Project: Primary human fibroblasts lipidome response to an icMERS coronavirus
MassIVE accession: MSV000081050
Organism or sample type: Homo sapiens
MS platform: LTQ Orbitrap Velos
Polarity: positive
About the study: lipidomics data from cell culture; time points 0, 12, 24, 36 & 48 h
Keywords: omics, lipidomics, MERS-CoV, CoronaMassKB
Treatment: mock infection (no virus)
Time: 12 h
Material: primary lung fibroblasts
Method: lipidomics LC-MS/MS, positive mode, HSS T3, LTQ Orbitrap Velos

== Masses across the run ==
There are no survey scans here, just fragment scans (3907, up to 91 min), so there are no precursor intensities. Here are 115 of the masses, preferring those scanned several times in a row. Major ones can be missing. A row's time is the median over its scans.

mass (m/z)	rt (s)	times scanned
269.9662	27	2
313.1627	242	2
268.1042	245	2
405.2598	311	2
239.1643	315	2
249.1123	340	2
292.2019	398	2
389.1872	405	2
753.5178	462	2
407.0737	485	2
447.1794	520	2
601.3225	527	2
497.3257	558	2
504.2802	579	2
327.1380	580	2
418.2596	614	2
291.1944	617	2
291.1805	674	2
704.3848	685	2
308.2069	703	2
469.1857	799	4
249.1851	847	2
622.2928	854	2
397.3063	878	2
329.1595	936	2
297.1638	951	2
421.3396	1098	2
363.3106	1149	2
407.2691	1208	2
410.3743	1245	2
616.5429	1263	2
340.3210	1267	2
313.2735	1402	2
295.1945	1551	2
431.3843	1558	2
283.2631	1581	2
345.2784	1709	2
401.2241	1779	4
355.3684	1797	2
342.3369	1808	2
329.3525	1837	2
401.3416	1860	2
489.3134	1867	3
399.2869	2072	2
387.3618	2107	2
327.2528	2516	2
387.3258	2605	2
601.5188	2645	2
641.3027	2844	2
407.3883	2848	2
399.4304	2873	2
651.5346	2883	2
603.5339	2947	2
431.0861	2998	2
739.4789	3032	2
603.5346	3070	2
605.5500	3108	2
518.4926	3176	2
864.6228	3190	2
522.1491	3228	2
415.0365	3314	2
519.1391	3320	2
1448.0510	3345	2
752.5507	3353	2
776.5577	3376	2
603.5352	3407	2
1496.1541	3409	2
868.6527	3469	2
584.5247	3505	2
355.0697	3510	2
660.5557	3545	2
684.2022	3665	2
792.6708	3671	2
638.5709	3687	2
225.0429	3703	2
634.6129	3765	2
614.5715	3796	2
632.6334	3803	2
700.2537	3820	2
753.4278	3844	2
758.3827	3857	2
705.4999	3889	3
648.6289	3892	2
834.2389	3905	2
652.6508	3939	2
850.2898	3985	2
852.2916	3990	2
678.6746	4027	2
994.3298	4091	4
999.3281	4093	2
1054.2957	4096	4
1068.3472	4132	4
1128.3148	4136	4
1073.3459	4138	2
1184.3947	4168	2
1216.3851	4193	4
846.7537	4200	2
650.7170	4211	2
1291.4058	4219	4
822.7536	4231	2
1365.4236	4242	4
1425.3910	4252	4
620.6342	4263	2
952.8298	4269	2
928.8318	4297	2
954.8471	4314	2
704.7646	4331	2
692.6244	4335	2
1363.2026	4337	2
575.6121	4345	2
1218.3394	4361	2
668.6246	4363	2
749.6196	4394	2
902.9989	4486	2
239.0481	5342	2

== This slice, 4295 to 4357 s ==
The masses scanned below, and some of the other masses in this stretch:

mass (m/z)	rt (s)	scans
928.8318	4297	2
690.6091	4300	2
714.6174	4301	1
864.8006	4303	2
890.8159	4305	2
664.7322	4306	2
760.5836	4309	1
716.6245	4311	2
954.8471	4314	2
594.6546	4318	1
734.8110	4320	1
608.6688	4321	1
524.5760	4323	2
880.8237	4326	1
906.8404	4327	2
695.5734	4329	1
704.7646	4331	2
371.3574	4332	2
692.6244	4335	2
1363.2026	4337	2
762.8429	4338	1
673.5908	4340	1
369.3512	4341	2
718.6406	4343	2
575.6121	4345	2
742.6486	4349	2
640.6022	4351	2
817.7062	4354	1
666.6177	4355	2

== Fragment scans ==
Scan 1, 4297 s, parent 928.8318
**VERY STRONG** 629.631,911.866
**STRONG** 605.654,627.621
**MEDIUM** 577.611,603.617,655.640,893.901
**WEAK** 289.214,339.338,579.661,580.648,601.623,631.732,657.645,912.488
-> Ion formula C59H110NO6+; adduct and structure open. This scan alone may not settle the call.

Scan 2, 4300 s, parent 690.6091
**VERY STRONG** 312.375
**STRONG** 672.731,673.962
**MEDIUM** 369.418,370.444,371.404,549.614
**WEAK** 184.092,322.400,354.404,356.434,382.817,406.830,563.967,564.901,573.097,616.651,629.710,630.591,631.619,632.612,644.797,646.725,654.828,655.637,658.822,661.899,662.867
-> Reads as inorganic or metal-containing ion.

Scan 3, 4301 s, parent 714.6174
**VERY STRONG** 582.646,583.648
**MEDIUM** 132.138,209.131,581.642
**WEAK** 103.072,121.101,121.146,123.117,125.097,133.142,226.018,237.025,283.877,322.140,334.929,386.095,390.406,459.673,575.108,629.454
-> Ion formula probably C49H80NO2+. Some main peaks are unassigned, so the spectrum may be mixed.

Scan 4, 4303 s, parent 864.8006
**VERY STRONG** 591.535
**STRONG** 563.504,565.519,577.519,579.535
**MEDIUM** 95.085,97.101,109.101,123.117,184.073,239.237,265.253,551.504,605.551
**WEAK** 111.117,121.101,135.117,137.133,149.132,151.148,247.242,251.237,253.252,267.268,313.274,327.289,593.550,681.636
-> [M+NH4]+ of TG 51:1, C54H102O6 (rule-based lipid annotation). Only the total of carbons and double bonds is known.
Peak formulas, by exact mass: 681.636: C43H85O5+; 605.551: C39H73O4+; 593.550: C38H73O4+; 591.535: C38H71O4+; 579.535: C37H71O4+; 577.519: C37H69O4+; 565.519: C36H69O4+; 563.504: C36H67O4+; 551.504: C35H67O4+; 313.274: C19H37O3+; 265.253: C18H33O+; 253.252: C17H33O+; 251.237: C17H31O+; 247.242: C18H31+; 239.237: C16H31O+; 137.133: C10H17+; 135.117: C10H15+; 123.117: C9H15+; 121.101: C9H13+; 111.117: C8H15+; 109.101: C8H13+; 97.101: C7H13+; 95.085: C7H11+

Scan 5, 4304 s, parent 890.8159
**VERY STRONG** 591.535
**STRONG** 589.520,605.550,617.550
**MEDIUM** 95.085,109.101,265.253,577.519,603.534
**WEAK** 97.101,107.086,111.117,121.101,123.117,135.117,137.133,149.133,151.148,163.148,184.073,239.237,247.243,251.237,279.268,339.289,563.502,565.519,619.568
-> triacylglycerol; TG 53:2; C56H104O6; [M+NH4]+.
Peak formulas, by exact mass: 619.568: C40H75O4+; 617.550: C40H73O4+; 605.550: C39H73O4+; 603.534: C39H71O4+; 591.535: C38H71O4+; 589.520: C38H69O4+; 577.519: C37H69O4+; 563.502: C36H67O4+; 265.253: C18H33O+; 251.237: C17H31O+; 247.243: C18H31+; 149.133: C11H17+; 137.133: C10H17+; 135.117: C10H15+; 123.117: C9H15+; 121.101: C9H13+; 111.117: C8H15+; 109.101: C8H13+; 97.101: C7H13+; 95.085: C7H11+

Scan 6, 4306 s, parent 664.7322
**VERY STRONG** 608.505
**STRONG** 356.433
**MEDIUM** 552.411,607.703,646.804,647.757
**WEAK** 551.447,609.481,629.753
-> Reads as inorganic or metal-containing ion.

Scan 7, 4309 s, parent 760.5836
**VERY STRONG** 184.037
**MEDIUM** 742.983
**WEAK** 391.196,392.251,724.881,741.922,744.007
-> Ion formula C42H83NO8P+; adduct and structure open.
Peak formulas, by exact mass: 184.037: C4H11NO5P+

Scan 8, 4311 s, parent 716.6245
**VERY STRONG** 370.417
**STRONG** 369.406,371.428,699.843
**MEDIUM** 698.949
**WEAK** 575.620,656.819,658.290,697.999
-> Ion formula probably C49H80NO2+. What was isolated is the M+2 isotope of that ion.

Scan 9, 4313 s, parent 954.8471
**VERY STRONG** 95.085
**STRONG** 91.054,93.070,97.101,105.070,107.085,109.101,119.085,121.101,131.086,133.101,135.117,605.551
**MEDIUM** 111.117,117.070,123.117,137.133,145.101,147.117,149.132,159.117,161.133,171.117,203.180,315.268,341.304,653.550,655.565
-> Lipid: TG 58:5 (C61H108O6, [M+NH4]+).
Peak formulas, by exact mass: 655.565: C43H75O4+; 653.550: C43H73O4+; 605.551: C39H73O4+; 341.304: C21H41O3+; 315.268: C22H35O+; 203.180: C15H23+; 171.117: C13H15+; 161.133: C12H17+; 159.117: C12H15+; 149.132: C11H17+; 147.117: C11H15+; 145.101: C11H13+; 137.133: C10H17+; 135.117: C10H15+; 133.101: C10H13+; 131.086: C10H11+; 123.117: C9H15+; 121.101: C9H13+; 119.085: C9H11+; 117.070: C9H9+; 111.117: C8H15+; 109.101: C8H13+; 107.085: C8H11+; 105.070: C8H9+; 97.101: C7H13+; 95.085: C7H11+; 93.070: C7H9+; 91.054: C7H7+

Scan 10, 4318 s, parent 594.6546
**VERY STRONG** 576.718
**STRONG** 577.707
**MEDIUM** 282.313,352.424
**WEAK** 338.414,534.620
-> Reads as inorganic or metal-containing ion.

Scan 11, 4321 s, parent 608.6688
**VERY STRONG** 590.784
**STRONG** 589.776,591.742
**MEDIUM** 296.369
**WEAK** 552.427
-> Ion formula probably C41H86NO+. This scan alone may not settle the call.

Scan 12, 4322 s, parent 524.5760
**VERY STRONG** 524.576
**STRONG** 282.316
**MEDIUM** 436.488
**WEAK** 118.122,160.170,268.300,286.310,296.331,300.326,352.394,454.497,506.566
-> Ion C35H74NO+, likely [M]+ of C35H74NO; structure open. Likely class: Organonitrogen compounds.
Peak formulas, by exact mass: 524.576: C35H74NO+ precursor; 506.566: C35H72N+ loss of H2O; 436.488: C30H62N+ loss of C5H12O; 300.326: C19H42NO+; 296.331: C20H42N+; 286.310: C18H40NO+; 282.316: C19H40N+; 268.300: C18H38N+

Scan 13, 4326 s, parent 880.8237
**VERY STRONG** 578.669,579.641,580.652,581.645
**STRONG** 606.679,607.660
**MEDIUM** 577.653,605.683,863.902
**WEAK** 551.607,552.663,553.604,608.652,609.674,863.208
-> Ion formula probably C55H108NO6+. What was isolated is the M+2 isotope of that ion.

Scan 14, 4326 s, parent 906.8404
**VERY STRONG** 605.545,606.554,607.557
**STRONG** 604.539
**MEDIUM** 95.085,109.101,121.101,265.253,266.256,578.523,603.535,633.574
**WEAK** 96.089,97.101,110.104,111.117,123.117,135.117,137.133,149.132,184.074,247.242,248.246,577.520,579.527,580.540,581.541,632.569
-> Ion formula C57H110NO6+; adduct and structure open. What was isolated is the M+2 isotope of that ion.

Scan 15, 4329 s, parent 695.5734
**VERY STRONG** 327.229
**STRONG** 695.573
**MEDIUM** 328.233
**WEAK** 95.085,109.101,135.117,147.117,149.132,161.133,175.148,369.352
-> Probably CE 20:4, C47H76O2, as [M+Na]+.
Peak formulas, by exact mass: 695.573: C47H76NaO2+ precursor; 369.352: C27H45+; 327.229: C20H32NaO2+; 161.133: C12H17+; 147.117: C11H15+

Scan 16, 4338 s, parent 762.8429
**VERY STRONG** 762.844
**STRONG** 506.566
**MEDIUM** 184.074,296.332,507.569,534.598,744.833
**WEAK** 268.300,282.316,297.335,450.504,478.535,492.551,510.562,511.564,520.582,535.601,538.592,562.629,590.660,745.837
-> Tentatively hexadecyl-hydroxy-dioctadecylazanium, CCCCCCCCCCCCCCCCCC[N+](O)(CCCCCCCCCCCCCCCC)CCCCCCCCCCCCCCCCCC or a related isomer (C52H108NO, [M]+).
Peak formulas, by exact mass: 762.844: C52H108NO+ precursor; 744.833: C52H106N+ loss of H2O; 538.592: C36H76NO+; 534.598: C37H76N+; 510.562: C34H72NO+; 506.566: C35H72N+; 492.551: C34H70N+; 450.504: C31H64N+; 296.332: C20H42N+; 268.300: C18H38N+

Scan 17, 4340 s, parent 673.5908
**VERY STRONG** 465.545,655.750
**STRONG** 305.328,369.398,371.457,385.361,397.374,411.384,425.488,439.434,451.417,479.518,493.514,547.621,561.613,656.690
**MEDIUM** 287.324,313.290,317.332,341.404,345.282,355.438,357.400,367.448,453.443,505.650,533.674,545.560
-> Ion formula C47H77O2+; adduct and structure open. This ion alone may not settle the call. Some main peaks are unassigned, so the spectrum may be mixed.

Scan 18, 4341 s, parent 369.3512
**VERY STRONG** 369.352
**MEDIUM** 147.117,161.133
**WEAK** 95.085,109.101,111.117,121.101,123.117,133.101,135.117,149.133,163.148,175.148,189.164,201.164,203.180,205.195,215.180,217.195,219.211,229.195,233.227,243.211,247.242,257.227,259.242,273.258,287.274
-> Ion formula C27H45+; adduct and structure open.
Peak formulas, by exact mass: 369.352: C27H45+ precursor; 287.274: C21H35+ loss of C6H10; 273.258: C20H33+ loss of C7H12; 259.242: C19H31+; 257.227: C19H29+; 247.242: C18H31+; 243.211: C18H27+; 233.227: C17H29+; 229.195: C17H25+; 219.211: C16H27+; 217.195: C16H25+; 215.180: C16H23+; 205.195: C15H25+; 203.180: C15H23+; 201.164: C15H21+; 189.164: C14H21+; 175.148: C13H19+; 163.148: C12H19+; 161.133: C12H17+; 149.133: C11H17+; 147.117: C11H15+; 135.117: C10H15+; 133.101: C10H13+; 123.117: C9H15+; 121.101: C9H13+; 111.117: C8H15+; 109.101: C8H13+; 95.085: C7H11+

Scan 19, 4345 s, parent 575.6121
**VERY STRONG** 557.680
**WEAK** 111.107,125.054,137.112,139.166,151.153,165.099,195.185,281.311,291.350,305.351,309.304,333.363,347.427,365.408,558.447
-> Ion formula C40H79O+; adduct and structure open. This scan alone may not settle the call. Some main peaks are unassigned, so the spectrum may be mixed.

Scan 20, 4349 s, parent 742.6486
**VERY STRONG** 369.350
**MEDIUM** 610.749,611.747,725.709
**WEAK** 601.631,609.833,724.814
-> [M+NH4]+ of CE 24:6, C51H80O2 (rule-based lipid annotation).
Peak formulas, by exact mass: 369.350: C27H45+

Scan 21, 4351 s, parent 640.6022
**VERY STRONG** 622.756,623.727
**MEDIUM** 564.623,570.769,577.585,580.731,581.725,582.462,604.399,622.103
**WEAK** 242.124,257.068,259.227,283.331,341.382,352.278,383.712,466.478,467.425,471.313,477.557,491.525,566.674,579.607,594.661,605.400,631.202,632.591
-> Ion formula probably C43H78NO2+. This scan alone may not settle the call.

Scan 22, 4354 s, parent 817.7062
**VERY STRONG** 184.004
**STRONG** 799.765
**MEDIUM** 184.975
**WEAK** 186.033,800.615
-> Ion formula probably C47H96N2O6P+. What was isolated is the M+2 isotope of that ion.

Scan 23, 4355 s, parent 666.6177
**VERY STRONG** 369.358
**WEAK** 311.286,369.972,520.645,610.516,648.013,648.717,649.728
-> Ion formula probably C45H80NO2+. This scan alone may not settle the call.

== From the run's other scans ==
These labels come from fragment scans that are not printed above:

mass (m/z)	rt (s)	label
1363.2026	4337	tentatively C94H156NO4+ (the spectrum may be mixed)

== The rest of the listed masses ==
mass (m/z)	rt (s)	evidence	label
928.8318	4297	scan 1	probably C59H110NO6+
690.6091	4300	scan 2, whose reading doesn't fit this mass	unassigned
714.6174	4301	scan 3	tentatively C49H80NO2+ (the spectrum may be mixed)
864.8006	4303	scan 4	TG 51:1, C54H102O6 [M+NH4]+
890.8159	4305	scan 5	TG 53:2, C56H104O6 [M+NH4]+
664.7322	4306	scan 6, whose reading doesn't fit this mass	unassigned
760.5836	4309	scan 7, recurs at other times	C42H83NO8P+ (perhaps background, or a peak's tail)
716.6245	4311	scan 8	perhaps an isotope peak of C49H80NO2+
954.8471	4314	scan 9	TG 58:5, C61H108O6 [M+NH4]+
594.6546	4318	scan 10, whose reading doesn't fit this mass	unassigned
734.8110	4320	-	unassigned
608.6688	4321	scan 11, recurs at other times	tentatively C41H86NO+ (perhaps background, or a peak's tail)
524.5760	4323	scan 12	probably C35H74NO [M]+
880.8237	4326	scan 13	perhaps an isotope peak of C55H108NO6+
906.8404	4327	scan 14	perhaps an isotope peak of C57H110NO6+
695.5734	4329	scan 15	likely CE 20:4, C47H76O2 [M+Na]+
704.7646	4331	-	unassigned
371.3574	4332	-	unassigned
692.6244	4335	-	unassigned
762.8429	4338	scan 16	tentatively hexadecyl-hydroxy-dioctadecylazanium or an isomer, C52H108NO [M]+, usually a lab contaminant
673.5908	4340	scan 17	probably C47H77O2+ (the spectrum may be mixed)
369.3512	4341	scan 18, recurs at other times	C27H45+ (perhaps background, or a peak's tail)
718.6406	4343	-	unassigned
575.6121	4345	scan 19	probably C40H79O+ (the spectrum may be mixed)
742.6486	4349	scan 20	CE 24:6, C51H80O2 [M+NH4]+
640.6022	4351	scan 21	tentatively C43H78NO2+
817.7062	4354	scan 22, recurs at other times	perhaps an isotope peak of C47H96N2O6P+ (perhaps background, or a peak's tail)
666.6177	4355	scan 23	tentatively C45H80NO2+